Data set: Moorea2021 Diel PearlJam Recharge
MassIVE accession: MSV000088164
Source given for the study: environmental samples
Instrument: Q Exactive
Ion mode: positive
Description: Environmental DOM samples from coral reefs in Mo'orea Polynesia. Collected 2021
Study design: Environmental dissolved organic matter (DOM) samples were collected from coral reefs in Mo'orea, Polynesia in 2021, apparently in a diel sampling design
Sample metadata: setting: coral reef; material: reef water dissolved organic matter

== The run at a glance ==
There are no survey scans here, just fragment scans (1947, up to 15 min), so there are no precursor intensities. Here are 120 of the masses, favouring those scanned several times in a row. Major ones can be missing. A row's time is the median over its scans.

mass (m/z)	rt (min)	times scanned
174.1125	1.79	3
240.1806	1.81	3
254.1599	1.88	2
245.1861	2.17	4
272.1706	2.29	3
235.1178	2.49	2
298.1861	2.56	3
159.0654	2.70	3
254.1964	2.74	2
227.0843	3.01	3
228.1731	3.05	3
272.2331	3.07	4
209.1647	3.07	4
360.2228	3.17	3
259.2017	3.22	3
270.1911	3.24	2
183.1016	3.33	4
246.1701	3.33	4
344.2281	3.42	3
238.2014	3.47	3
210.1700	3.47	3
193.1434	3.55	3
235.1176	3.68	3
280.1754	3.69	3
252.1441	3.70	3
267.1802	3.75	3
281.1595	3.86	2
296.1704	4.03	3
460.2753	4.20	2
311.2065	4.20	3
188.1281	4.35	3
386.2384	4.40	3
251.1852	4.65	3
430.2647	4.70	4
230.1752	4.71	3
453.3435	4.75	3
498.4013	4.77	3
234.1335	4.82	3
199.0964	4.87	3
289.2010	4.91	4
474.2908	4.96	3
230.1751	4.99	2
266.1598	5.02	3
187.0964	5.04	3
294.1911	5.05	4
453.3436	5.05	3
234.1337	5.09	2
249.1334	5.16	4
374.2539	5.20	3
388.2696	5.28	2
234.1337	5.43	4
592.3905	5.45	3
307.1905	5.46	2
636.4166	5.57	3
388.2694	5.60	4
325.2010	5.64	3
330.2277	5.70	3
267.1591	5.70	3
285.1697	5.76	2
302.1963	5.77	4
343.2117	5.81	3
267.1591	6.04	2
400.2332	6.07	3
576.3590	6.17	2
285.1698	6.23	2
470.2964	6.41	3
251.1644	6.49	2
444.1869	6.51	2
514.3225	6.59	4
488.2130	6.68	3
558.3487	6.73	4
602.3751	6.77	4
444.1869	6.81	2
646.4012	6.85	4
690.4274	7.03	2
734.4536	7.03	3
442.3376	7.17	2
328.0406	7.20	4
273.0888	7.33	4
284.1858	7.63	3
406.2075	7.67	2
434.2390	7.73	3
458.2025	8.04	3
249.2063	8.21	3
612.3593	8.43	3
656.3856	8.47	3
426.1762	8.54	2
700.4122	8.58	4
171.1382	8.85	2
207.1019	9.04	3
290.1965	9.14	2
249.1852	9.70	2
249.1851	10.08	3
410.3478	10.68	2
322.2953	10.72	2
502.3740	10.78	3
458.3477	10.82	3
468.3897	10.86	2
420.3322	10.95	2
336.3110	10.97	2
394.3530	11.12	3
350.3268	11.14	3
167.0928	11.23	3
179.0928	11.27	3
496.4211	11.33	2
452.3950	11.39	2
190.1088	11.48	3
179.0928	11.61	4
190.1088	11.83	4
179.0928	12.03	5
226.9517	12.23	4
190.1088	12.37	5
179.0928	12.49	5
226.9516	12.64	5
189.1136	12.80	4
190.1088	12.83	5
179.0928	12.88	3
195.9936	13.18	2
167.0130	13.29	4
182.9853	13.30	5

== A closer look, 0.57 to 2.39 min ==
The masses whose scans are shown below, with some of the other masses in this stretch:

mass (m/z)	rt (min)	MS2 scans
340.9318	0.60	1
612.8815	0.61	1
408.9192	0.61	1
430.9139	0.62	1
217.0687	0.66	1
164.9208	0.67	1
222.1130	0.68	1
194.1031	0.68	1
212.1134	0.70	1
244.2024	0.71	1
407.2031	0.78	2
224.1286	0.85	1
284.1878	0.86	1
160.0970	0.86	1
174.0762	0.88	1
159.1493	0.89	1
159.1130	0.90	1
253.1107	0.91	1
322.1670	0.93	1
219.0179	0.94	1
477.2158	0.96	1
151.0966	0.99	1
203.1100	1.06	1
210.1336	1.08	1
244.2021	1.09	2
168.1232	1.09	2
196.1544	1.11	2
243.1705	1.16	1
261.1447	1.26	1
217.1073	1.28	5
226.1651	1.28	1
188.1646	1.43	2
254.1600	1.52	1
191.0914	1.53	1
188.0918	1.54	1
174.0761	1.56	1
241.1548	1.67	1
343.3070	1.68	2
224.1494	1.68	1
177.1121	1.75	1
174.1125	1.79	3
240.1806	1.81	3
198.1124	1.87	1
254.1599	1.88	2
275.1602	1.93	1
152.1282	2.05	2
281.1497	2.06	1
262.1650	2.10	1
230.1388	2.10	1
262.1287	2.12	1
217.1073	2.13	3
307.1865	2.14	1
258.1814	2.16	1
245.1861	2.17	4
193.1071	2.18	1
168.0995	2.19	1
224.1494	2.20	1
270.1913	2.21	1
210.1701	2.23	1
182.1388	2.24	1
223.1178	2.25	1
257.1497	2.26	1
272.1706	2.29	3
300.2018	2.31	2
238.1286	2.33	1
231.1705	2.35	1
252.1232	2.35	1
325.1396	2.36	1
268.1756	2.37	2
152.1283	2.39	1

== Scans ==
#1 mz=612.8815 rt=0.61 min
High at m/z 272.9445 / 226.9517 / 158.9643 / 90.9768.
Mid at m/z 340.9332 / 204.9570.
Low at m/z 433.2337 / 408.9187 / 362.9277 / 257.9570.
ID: Likely inorganic or metal-containing ion. Estimated probability 0.80.

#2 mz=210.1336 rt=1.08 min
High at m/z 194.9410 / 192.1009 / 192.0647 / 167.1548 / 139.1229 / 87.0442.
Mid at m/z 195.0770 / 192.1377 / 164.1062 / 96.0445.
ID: Ion formula probably C8H20NO5+. This spectrum alone may not be enough to confirm it.

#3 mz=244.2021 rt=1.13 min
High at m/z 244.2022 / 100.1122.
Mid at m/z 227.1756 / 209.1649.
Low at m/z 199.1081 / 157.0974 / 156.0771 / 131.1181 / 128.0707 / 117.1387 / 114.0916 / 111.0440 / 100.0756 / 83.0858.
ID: Tentatively N'-(6-aminohexyl)hexanediamide, NCCCCCCNC(=O)CCCCC(N)=O (C12H25N3O2, [M+H]+). Estimated probability 0.52.
Peak formulas, by exact mass:
- 100.1122 C6H14N+ (loss of C6H12N2O2)
- 114.0916 C6H12NO+ (loss of C6H14N2O)
- 117.1387 C6H17N2+ (loss of C6H9NO2)
- 128.0707 C6H10NO2+ (loss of C6H16N2)
- 209.1649 C12H21N2O+ (loss of H2O + NH3)
- 227.1756 C12H23N2O2+ (loss of NH3)
- 244.2022 precursor
Chance of each structure for C12H25N3O2 [M+H]+:
- 52% N'-(6-aminohexyl)hexanediamide, NCCCCCCNC(=O)CCCCC(N)=O
- 48% something else

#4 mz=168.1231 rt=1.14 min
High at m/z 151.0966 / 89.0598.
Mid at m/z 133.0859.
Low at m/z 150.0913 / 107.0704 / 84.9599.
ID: Likely Triethylene glycol, OCCOCCOCCO (C6H14O4, [M+NH4]+). Estimated probability 0.80. Likely class: Organooxygen compounds.
Peak formulas, by exact mass:
- 89.0598 C4H9O2+
- 107.0704 C4H11O3+ (loss of C2H7NO)
- 133.0859 C6H13O3+ (loss of H2O + NH3)
- 151.0966 C6H15O4+ (loss of NH3)
Chance of each structure for C6H14O4 [M+NH4]+:
- 80% Triethylene glycol, OCCOCCOCCO
- 20% something else

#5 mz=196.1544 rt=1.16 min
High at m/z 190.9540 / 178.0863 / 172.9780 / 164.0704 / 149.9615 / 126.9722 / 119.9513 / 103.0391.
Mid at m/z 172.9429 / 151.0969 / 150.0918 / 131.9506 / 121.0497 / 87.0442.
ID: Ion formula probably C8H22NO4+. This scan alone may not settle the call.

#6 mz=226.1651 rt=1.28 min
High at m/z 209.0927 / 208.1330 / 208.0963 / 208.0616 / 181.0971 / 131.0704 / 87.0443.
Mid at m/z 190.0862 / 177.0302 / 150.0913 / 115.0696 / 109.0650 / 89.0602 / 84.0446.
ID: Formula: undetermined. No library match.

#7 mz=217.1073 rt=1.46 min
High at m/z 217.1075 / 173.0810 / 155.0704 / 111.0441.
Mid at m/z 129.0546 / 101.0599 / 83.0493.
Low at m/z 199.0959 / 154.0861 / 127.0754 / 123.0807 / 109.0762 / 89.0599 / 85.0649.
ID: [M+H]+ of C10H16O5; a weak lead is Lactone G (AA-DEG), O=C1CCCCC(=O)OCCOCCO1 or something close to it. Estimated probability 0.62.
Peak formulas, by exact mass:
- 83.0493 C5H7O+ (loss of C5H10O4)
- 89.0599 C4H9O2+ (loss of C6H8O3)
- 101.0599 C5H9O2+ (loss of C5H8O3)
- 111.0441 C6H7O2+ (loss of C4H10O3)
- 127.0754 C7H11O2+ (loss of C3H6O3)
- 129.0546 C6H9O3+ (loss of C4H8O2)
- 155.0704 C8H11O3+ (loss of C2H6O2)
- 173.0810 C8H13O4+ (loss of C2H4O)
- 199.0959 C10H15O4+ (loss of H2O)
- 217.1075 precursor
Chance of each structure for C10H16O5 [M+H]+:
- 43% Lactone G (AA-DEG), O=C1CCCCC(=O)OCCOCCO1
- 57% something else

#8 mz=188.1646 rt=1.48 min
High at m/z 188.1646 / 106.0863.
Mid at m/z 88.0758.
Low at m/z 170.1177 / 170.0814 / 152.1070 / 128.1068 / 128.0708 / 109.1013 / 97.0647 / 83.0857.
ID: Tentatively Cyclohexyldiethanolamine, OCCN(CCO)C1CCCCC1 (C10H21NO2, [M+H]+). Estimated probability 0.67. Likely class: Organonitrogen compounds.
Peak formulas, by exact mass:
- 83.0857 C6H11+ (loss of C4H11NO2)
- 88.0758 C4H10NO+ (loss of C6H12O)
- 106.0863 C4H12NO2+ (loss of C6H10)
- 109.1013 C8H13+
- 188.1646 precursor
Chance of each structure for C10H21NO2 [M+H]+:
- 67% Cyclohexyldiethanolamine, OCCN(CCO)C1CCCCC1
- 33% something else

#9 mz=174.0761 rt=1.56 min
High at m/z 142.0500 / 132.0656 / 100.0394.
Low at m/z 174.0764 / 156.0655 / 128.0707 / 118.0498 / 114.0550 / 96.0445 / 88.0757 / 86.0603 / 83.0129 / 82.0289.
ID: C7H12NO4+; most likely C7H11NO4 as [M+H]+. No structure assigned. Estimated probability 0.89.
Peak formulas, by exact mass:
- 96.0445 C5H6NO+ (loss of C2H6O3)
- 100.0394 C4H6NO2+ (loss of C3H6O2)
- 114.0550 C5H8NO2+ (loss of C2H4O2)
- 128.0707 C6H10NO2+ (loss of CH2O2)
- 132.0656 C5H10NO3+ (loss of C2H2O)
- 142.0500 C6H8NO3+ (loss of CH4O)
- 156.0655 C7H10NO3+ (loss of H2O)
- 174.0764 precursor

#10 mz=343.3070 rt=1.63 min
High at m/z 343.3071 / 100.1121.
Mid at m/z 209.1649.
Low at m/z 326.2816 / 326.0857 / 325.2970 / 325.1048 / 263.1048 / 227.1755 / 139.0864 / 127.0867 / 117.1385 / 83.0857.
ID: Tentatively N,N'-bis(6-aminohexyl)hexanediamide, NCCCCCCNC(=O)CCCCC(=O)NCCCCCCN (C18H38N4O2, [M+H]+). Estimated probability 0.58.
Peak formulas, by exact mass:
- 100.1121 C6H14N+
- 117.1385 C6H17N2+
- 227.1755 C12H23N2O2+ (loss of C6H16N2)
- 343.3071 precursor
Chance of each structure for C18H38N4O2 [M+H]+:
- 58% N,N'-bis(6-aminohexyl)hexanediamide, NCCCCCCNC(=O)CCCCC(=O)NCCCCCCN
- 42% something else

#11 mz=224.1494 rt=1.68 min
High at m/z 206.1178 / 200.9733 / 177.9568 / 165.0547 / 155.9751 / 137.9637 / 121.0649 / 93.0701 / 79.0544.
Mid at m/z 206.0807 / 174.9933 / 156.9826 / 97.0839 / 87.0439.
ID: Formula: undetermined. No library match.

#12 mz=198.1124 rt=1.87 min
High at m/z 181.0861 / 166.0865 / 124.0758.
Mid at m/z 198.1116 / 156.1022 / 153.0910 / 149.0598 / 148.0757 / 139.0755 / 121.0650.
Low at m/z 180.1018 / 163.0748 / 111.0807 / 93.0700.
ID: Ion formula C10H16NO3+; adduct and structure open. Estimated probability 1.00.
Peak formulas, by exact mass:
- 93.0700 C7H9+ (loss of C3H7NO3)
- 111.0807 C7H11O+ (loss of C3H5NO2)
- 121.0650 C8H9O+ (loss of C2H7NO2)
- 124.0758 C7H10NO+ (loss of C3H6O2)
- 139.0755 C8H11O2+ (loss of C2H5NO)
- 148.0757 C9H10NO+
- 149.0598 C9H9O2+
- 153.0910 C9H13O2+ (loss of CH3NO)
- 156.1022 C8H14NO2+ (loss of C2H2O)
- 163.0748 C10H11O2+ (loss of H2O + NH3)
- 166.0865 C9H12NO2+ (loss of CH4O)
- 180.1018 C10H14NO2+ (loss of H2O)
- 181.0861 C10H13O3+ (loss of NH3)
- 198.1116 precursor

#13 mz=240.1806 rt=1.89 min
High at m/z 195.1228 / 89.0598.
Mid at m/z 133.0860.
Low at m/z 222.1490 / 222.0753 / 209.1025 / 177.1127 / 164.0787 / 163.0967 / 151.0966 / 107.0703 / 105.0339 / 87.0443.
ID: Likely 3,6,9,12-Tetraoxatetradecan-1-ol, CCOCCOCCOCCOCCO (C10H22O5, [M+NH4]+). Estimated probability 0.73. Likely class: Organooxygen compounds.
Peak formulas, by exact mass:
- 89.0598 C4H9O2+
- 151.0966 C6H15O4+ (loss of C4H11NO)
- 177.1127 C8H17O4+
- 195.1228 C8H19O5+ (loss of C2H7N)
Chance of each structure for C10H22O5 [M+NH4]+:
- 73% 3,6,9,12-Tetraoxatetradecan-1-ol, CCOCCOCCOCCOCCO
- 27% something else

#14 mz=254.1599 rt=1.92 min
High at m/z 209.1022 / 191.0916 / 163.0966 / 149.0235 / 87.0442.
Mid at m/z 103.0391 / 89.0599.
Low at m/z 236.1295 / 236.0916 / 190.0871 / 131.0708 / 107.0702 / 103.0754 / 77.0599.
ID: Ion formula probably C10H24NO6+. Estimated probability 0.59.
Peak formulas, by exact mass:
- 77.0599 C3H9O2+ (loss of C7H15NO4)
- 87.0442 C4H7O2+
- 89.0599 C4H9O2+ (loss of C6H15NO4)
- 103.0391 C4H7O3+
- 103.0754 C5H11O2+ (loss of C5H13NO4)
- 107.0702 C4H11O3+ (loss of C6H13NO3)
- 163.0966 C7H15O4+ (loss of C3H9NO2)
- 191.0916 C8H15O5+
- 209.1022 C8H17O6+ (loss of C2H7N)

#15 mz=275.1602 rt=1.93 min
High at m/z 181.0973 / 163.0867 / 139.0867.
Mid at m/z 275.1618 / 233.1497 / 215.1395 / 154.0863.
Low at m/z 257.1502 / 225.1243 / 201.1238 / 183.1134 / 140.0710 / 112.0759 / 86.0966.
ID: Ion formula C12H23N2O5+; adduct and structure open. Estimated probability 0.95.
Peak formulas, by exact mass:
- 86.0966 C5H12N+ (loss of C7H11NO5)
- 112.0759 C6H10NO+ (loss of C6H13NO4)
- 139.0867 C7H11N2O+ (loss of C5H12O4)
- 140.0710 C7H10NO2+ (loss of C5H13NO3)
- 154.0863 C8H12NO2+ (loss of C4H11NO3)
- 163.0867 C9H11N2O+
- 181.0973 C9H13N2O2+
- 183.1134 C9H15N2O2+ (loss of C3H8O3)
- 201.1238 C9H17N2O3+ (loss of C3H6O2)
- 215.1395 C10H19N2O3+ (loss of C2H4O2)
- 233.1497 C10H21N2O4+ (loss of C2H2O)
- 257.1502 C12H21N2O4+ (loss of H2O)
- 275.1618 precursor

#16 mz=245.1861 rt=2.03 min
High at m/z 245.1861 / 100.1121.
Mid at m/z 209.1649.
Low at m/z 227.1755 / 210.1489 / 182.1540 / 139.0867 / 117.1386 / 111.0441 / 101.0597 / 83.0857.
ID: C12H25N2O3+; most likely C12H24N2O3 as [M+H]+. No structure assigned. Estimated probability 0.99.
Peak formulas, by exact mass:
- 83.0857 C6H11+ (loss of C6H14N2O3)
- 100.1121 C6H14N+ (loss of C6H11NO3)
- 117.1386 C6H17N2+ (loss of C6H8O3)
- 209.1649 C12H21N2O+ (loss of 2 H2O)
- 210.1489 C12H20NO2+ (loss of H2O + NH3)
- 227.1755 C12H23N2O2+ (loss of H2O)
- 245.1861 precursor
Chance of each structure for C12H24N2O3 [M+H]+:
- 22% 6-(6-aminohexylamino)-6-oxohexanoic acid, NCCCCCCNC(=O)CCCCC(=O)O (in silico)
- 78% something else

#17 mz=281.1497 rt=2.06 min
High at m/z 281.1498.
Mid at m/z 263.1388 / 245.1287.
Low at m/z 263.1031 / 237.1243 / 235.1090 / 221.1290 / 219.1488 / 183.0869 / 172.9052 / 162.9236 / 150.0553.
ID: Ion formula C14H21N2O4+; adduct and structure open. Estimated probability 0.99.
Peak formulas, by exact mass:
- 150.0553 C8H8NO2+ (loss of C6H13NO2)
- 245.1287 C14H17N2O2+ (loss of 2 H2O)
- 263.1388 C14H19N2O3+ (loss of H2O)
- 281.1498 precursor
Chance of each structure for C14H20N2O4 [M+H]+:
- 16% NCCCC(NC(Cc1ccccc1)C(=O)O)C(=O)O
- 9% 2,5-bis(propylamino)terephthalic acid, CCCNc1cc(C(=O)O)c(NCCC)cc1C(=O)O
- 75% something else

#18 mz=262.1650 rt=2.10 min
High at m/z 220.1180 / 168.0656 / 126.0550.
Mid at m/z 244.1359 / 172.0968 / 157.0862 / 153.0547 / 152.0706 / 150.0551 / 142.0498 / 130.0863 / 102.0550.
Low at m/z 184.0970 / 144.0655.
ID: Ion formula probably C12H24NO5+. This spectrum alone may not be enough to confirm it. Estimated probability 0.64.
Peak formulas, by exact mass:
- 157.0862 C8H13O3+ (loss of C4H11NO2)
- 172.0968 C8H14NO3+ (loss of C4H10O2)
- 184.0970 C9H14NO3+
- 220.1180 C9H18NO5+ (loss of C3H6)

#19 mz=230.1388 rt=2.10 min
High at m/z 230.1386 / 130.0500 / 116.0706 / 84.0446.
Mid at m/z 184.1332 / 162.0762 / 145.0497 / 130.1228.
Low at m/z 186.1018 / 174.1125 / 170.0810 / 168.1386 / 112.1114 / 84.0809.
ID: C11H20NO4+; most likely C11H19NO4 as [M+H]+. No structure assigned. Estimated probability 0.98. Likely class: Carboxylic acids and derivatives.
Peak formulas, by exact mass:
- 84.0446 C4H6NO+ (loss of C7H14O3)
- 84.0809 C5H10N+ (loss of C6H10O4)
- 112.1114 C7H14N+ (loss of C4H6O4)
- 116.0706 C5H10NO2+ (loss of C6H10O2)
- 130.0500 C5H8NO3+ (loss of C6H12O)
- 130.1228 C7H16NO+ (loss of C4H4O3)
- 145.0497 C6H9O4+ (loss of C5H11N)
- 162.0762 C6H12NO4+ (loss of C5H8)
- 168.1386 C10H18NO+ (loss of CH2O3)
- 170.0810 C8H12NO3+ (loss of C3H8O)
- 174.1125 C8H16NO3+ (loss of C3H4O)
- 184.1332 C10H18NO2+ (loss of CH2O2)
- 230.1386 precursor
Chance of each structure for C11H19NO4 [M+H]+:
- 50% 2-(cyclopentylamino)-5-methoxy-5-oxopentanoic acid, COC(=O)CCC(NC1CCCC1)C(=O)O
- 34% O=C(O)CCCC(NC1CCCC1)C(=O)O
- 16% something else

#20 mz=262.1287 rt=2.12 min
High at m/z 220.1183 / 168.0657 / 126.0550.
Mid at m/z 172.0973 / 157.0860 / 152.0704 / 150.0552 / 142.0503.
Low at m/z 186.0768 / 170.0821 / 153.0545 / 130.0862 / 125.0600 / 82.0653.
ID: Ion formula C11H20NO6+; adduct and structure open. Estimated probability 1.00.
Peak formulas, by exact mass:
- 82.0653 C5H8N+ (loss of C6H12O6)
- 125.0600 C7H9O2+ (loss of C4H11NO4)
- 126.0550 C6H8NO2+ (loss of C5H12O4)
- 130.0862 C6H12NO2+ (loss of C5H8O4)
- 142.0503 C6H8NO3+ (loss of C5H12O3)
- 150.0552 C8H8NO2+
- 152.0704 C8H10NO2+
- 153.0545 C8H9O3+
- 157.0860 C8H13O3+ (loss of C3H7NO3)
- 168.0657 C8H10NO3+
- 170.0821 C8H12NO3+ (loss of C3H8O3)
- 172.0973 C8H14NO3+ (loss of C3H6O3)
- 186.0768 C8H12NO4+ (loss of C3H8O2)
- 220.1183 C9H18NO5+ (loss of C2H2O)

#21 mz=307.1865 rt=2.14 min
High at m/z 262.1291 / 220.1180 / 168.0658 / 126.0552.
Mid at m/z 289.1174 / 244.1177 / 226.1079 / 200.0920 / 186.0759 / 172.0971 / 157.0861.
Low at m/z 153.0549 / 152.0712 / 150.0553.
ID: Mass differences fit C2H7N to 262.1291. Small ions: 172.0971 C8H14NO3+, 157.0861 C8H13O3+. Formula: undetermined. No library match.

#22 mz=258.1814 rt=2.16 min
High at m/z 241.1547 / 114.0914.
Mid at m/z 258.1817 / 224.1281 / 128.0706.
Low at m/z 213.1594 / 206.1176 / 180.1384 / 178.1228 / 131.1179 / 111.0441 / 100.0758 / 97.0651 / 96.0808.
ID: C12H24N3O3+; most likely C12H23N3O3 as [M+H]+. No structure assigned. Estimated probability 0.97.
Peak formulas, by exact mass:
- 96.0808 C6H10N+ (loss of C6H14N2O3)
- 100.0758 C5H10NO+ (loss of C7H14N2O2)
- 111.0441 C6H7O2+ (loss of C6H17N3O)
- 114.0914 C6H12NO+ (loss of C6H12N2O2)
- 128.0706 C6H10NO2+ (loss of C6H14N2O)
- 131.1179 C6H15N2O+ (loss of C6H9NO2)
- 241.1547 C12H21N2O3+ (loss of NH3)
- 258.1817 precursor
Chance of each structure for C12H23N3O3 [M+H]+:
- 18% NC(=O)CCCCCNC(=O)CCCCC(N)=O (in silico)
- 82% something else

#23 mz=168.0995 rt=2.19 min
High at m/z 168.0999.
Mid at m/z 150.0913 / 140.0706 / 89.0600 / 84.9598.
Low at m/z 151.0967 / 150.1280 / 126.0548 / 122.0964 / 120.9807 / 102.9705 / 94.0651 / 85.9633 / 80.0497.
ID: Small ions: 94.0651 C6H8N+, 89.0600 C4H9O2+. Formula: undetermined. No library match.

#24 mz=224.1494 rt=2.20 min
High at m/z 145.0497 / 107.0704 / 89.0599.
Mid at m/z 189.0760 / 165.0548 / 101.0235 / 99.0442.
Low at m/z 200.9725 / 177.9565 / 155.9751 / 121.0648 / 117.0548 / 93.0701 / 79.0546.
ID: Ion formula probably C9H22NO5+. This ion alone may not settle the call. Estimated probability 0.72.
Peak formulas, by exact mass:
- 89.0599 C4H9O2+ (loss of C5H13NO3)
- 93.0701 C7H9+
- 99.0442 C5H7O2+
- 101.0235 C4H5O3+
- 107.0704 C4H11O3+ (loss of C5H11NO2)
- 117.0548 C5H9O3+
- 121.0648 C8H9O+

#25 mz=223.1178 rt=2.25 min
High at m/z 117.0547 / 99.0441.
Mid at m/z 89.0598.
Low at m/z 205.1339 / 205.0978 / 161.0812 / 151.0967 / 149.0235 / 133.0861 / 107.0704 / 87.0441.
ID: Ion formula C9H19O6+; adduct and structure open. Estimated probability 1.00.
Peak formulas, by exact mass:
- 89.0598 C4H9O2+ (loss of C5H10O4)
- 99.0441 C5H7O2+
- 107.0704 C4H11O3+ (loss of C5H8O3)
- 117.0547 C5H9O3+ (loss of C4H10O3)
- 133.0861 C6H13O3+ (loss of C3H6O3)
- 151.0967 C6H15O4+ (loss of C3H4O2)
- 161.0812 C7H13O4+ (loss of C2H6O2)

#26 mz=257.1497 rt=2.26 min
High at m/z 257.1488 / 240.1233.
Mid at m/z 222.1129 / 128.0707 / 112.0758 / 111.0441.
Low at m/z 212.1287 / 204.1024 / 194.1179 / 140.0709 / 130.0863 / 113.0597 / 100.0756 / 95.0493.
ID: Ion formula C12H21N2O4+; adduct and structure open. Estimated probability 0.99.
Peak formulas, by exact mass:
- 95.0493 C6H7O+ (loss of C6H14N2O3)
- 100.0756 C5H10NO+ (loss of C7H11NO3)
- 111.0441 C6H7O2+ (loss of C6H14N2O2)
- 112.0758 C6H10NO+ (loss of C6H11NO3)
- 113.0597 C6H9O2+ (loss of C6H12N2O2)
- 128.0707 C6H10NO2+ (loss of C6H11NO2)
- 130.0863 C6H12NO2+ (loss of C6H9NO2)
- 140.0709 C7H10NO2+ (loss of C5H11NO2)
- 194.1179 C11H16NO2+ (loss of CH5NO2)
- 204.1024 C12H14NO2+ (loss of 2 H2O + NH3)
- 212.1287 C11H18NO3+ (loss of CH3NO)
- 222.1129 C12H16NO3+ (loss of H2O + NH3)
- 240.1233 C12H18NO4+ (loss of NH3)
- 257.1488 precursor

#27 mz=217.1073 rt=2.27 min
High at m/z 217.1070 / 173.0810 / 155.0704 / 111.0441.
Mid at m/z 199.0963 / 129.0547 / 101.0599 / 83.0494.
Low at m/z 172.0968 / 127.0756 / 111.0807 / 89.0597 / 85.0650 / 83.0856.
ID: [M+H]+ of C10H16O5; a weak lead is Lactone G (AA-DEG), O=C1CCCCC(=O)OCCOCCO1 or something close to it. Estimated probability 0.62.
Peak formulas, by exact mass:
- 83.0494 C5H7O+ (loss of C5H10O4)
- 89.0597 C4H9O2+ (loss of C6H8O3)
- 101.0599 C5H9O2+ (loss of C5H8O3)
- 111.0441 C6H7O2+ (loss of C4H10O3)
- 127.0756 C7H11O2+ (loss of C3H6O3)
- 129.0547 C6H9O3+ (loss of C4H8O2)
- 155.0704 C8H11O3+ (loss of C2H6O2)
- 173.0810 C8H13O4+ (loss of C2H4O)
- 199.0963 C10H15O4+ (loss of H2O)
- 217.1070 precursor
Chance of each structure for C10H16O5 [M+H]+:
- 43% Lactone G (AA-DEG), O=C1CCCCC(=O)OCCOCCO1
- 57% something else

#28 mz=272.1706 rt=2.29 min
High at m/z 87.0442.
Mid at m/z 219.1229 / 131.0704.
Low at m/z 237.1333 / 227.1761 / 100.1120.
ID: C10H26NO7+; most likely C10H22O7 as [M+NH4]+. No structure assigned. Estimated probability 0.83.
Peak formulas, by exact mass:
- 87.0442 C4H7O2+
- 131.0704 C6H11O3+
- 219.1229 C10H19O5+ (loss of 2 H2O + NH3)
- 237.1333 C10H21O6+ (loss of H2O + NH3)

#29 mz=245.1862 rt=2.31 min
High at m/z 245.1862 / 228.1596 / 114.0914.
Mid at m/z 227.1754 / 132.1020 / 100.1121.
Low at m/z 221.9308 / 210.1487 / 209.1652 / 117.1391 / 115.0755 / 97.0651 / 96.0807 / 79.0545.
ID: Likely N-(6-aminohexanoyl)-6-aminohexanoic acid, NCCCCCC(=O)NCCCCCC(=O)O (C12H24N2O3, [M+H]+). Estimated probability 0.74. Likely class: Fatty Acyls.
Peak formulas, by exact mass:
- 96.0807 C6H10N+ (loss of C6H15NO3)
- 100.1121 C6H14N+ (loss of C6H11NO3)
- 114.0914 C6H12NO+ (loss of C6H13NO2)
- 115.0755 C6H11O2+ (loss of C6H14N2O)
- 132.1020 C6H14NO2+ (loss of C6H11NO)
- 209.1652 C12H21N2O+ (loss of 2 H2O)
- 227.1754 C12H23N2O2+ (loss of H2O)
- 228.1596 C12H22NO3+ (loss of NH3)
- 245.1862 precursor
Chance of each structure for C12H24N2O3 [M+H]+:
- 74% N-(6-aminohexanoyl)-6-aminohexanoic acid, NCCCCCC(=O)NCCCCCC(=O)O
- 26% something else

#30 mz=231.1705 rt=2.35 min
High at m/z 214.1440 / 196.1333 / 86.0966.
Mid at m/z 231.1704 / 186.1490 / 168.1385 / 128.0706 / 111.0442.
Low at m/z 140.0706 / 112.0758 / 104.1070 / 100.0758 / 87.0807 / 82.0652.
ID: C11H23N2O3+; most likely C11H22N2O3 as [M+H]+. No structure assigned. Estimated probability 0.73. Likely class: Fatty Acyls.
Peak formulas, by exact mass:
- 86.0966 C5H12N+ (loss of C6H11NO3)
- 87.0807 C5H11O+ (loss of C6H12N2O2)
- 100.0758 C5H10NO+ (loss of C6H13NO2)
- 104.1070 C5H14NO+ (loss of C6H9NO2)
- 111.0442 C6H7O2+
- 128.0706 C6H10NO2+ (loss of C5H13NO)
- 168.1385 C10H18NO+ (loss of CH5NO2)
- 186.1490 C10H20NO2+ (loss of CH3NO)
- 196.1333 C11H18NO2+ (loss of H2O + NH3)
- 214.1440 C11H20NO3+ (loss of NH3)
- 231.1704 precursor
Chance of each structure for C11H22N2O3 [M+H]+:
- 14% NC(=O)CCCCC(=O)NCCCCCO (in silico)
- 86% something else

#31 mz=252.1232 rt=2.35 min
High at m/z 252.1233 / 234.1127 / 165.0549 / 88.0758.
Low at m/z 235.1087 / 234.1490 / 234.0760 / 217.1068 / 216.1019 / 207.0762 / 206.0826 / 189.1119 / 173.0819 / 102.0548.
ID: Ion formula C13H18NO4+; adduct and structure open. Estimated probability 1.00.
Peak formulas, by exact mass:
- 88.0758 C4H10NO+ (loss of C9H8O3)
- 165.0549 C9H9O3+ (loss of C4H9NO)
- 234.1127 C13H16NO3+ (loss of H2O)
- 252.1233 precursor

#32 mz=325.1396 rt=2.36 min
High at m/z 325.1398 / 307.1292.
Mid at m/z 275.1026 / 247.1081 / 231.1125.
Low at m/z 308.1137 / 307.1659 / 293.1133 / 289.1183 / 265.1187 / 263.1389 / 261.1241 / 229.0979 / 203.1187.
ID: C15H21N2O6+; most likely C15H20N2O6 as [M+H]+. No structure assigned. Estimated probability 0.75.
Peak formulas, by exact mass:
- 203.1187 C12H15N2O+ (loss of C3H6O5)
- 229.0979 C13H13N2O2+
- 231.1125 C13H15N2O2+ (loss of C2H6O4)
- 247.1081 C13H15N2O3+ (loss of C2H6O3)
- 261.1241 C14H17N2O3+ (loss of CH2O2 + H2O)
- 263.1389 C14H19N2O3+ (loss of CH2O3)
- 265.1187 C13H17N2O4+ (loss of C2H4O2)
- 275.1026 C14H15N2O4+
- 289.1183 C15H17N2O4+ (loss of 2 H2O)
- 293.1133 C14H17N2O5+ (loss of CH4O)
- 307.1292 C15H19N2O5+ (loss of H2O)
- 308.1137 C15H18NO6+ (loss of NH3)
- 325.1398 precursor

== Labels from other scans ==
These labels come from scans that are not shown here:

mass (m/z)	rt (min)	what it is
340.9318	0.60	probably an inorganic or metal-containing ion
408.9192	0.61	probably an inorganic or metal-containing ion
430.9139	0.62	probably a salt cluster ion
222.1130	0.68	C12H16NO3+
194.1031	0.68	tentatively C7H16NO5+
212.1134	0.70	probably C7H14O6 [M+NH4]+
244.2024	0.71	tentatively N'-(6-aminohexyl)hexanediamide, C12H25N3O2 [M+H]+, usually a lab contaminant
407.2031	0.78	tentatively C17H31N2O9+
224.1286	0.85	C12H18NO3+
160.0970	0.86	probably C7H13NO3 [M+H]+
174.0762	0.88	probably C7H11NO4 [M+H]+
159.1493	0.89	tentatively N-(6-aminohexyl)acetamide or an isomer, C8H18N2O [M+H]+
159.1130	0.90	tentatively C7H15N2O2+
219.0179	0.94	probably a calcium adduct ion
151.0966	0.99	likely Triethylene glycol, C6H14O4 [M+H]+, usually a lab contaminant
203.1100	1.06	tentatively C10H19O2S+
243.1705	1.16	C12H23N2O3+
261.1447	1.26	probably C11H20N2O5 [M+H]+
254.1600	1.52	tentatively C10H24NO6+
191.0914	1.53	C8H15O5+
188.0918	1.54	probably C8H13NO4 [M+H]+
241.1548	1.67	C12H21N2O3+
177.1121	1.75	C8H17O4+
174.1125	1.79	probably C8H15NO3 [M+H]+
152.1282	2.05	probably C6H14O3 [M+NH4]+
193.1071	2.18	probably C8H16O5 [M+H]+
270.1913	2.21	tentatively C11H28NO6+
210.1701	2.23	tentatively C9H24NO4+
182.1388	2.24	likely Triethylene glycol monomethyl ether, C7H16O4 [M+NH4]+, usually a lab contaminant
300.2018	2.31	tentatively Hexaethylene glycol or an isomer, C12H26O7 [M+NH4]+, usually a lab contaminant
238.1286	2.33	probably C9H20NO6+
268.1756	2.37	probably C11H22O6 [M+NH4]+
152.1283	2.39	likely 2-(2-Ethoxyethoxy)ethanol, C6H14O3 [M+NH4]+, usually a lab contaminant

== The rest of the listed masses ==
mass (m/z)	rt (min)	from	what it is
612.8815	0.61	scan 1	probably an inorganic or metal-containing ion
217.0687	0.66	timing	probably [M+Na]+ of the molecule that gives 212.1134 (C7H14O6)
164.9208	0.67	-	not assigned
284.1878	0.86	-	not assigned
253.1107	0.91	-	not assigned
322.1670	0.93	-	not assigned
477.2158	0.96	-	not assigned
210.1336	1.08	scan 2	tentatively C8H20NO5+
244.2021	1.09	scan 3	tentatively N'-(6-aminohexyl)hexanediamide, C12H25N3O2 [M+H]+, usually a lab contaminant
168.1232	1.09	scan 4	likely Triethylene glycol, C6H14O4 [M+NH4]+, usually a lab contaminant
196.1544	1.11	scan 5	tentatively C8H22NO4+
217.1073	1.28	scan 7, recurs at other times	tentatively Lactone G (AA-DEG) or an isomer, C10H16O5 [M+H]+, usually a lab contaminant (perhaps background, or a peak's tail)
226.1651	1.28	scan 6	not assigned
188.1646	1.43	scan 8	tentatively Cyclohexyldiethanolamine, C10H21NO2 [M+H]+, usually a lab contaminant
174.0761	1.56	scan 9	probably C7H11NO4 [M+H]+
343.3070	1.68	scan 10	tentatively N,N'-bis(6-aminohexyl)hexanediamide, C18H38N4O2 [M+H]+, usually a lab contaminant
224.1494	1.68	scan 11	not assigned
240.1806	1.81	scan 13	likely 3,6,9,12-Tetraoxatetradecan-1-ol, C10H22O5 [M+NH4]+, usually a lab contaminant
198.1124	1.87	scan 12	C10H16NO3+
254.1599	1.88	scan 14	tentatively C10H24NO6+
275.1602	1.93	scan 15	C12H23N2O5+
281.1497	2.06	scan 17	C14H21N2O4+
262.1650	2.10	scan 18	tentatively C12H24NO5+
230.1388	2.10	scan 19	probably C11H19NO4 [M+H]+
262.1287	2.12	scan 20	C11H20NO6+
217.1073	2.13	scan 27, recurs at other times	tentatively Lactone G (AA-DEG) or an isomer, C10H16O5 [M+H]+, usually a lab contaminant (perhaps background, or a peak's tail)
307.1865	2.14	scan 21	not assigned
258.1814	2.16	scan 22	probably C12H23N3O3 [M+H]+
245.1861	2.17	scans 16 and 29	likely N-(6-aminohexanoyl)-6-aminohexanoic acid, C12H24N2O3 [M+H]+, usually a lab contaminant
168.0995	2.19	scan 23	not assigned
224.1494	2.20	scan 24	tentatively C9H22NO5+
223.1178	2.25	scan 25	C9H19O6+
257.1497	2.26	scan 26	C12H21N2O4+
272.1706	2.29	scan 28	probably C10H22O7 [M+NH4]+
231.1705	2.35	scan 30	probably C11H22N2O3 [M+H]+
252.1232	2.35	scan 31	C13H18NO4+
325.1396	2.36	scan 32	probably C15H20N2O6 [M+H]+

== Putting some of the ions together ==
- At 0.70 min, 2 masses probably come from one molecule, C7H14O6: 212.1134 [M+NH4]+ and 217.0687 [M+Na]+.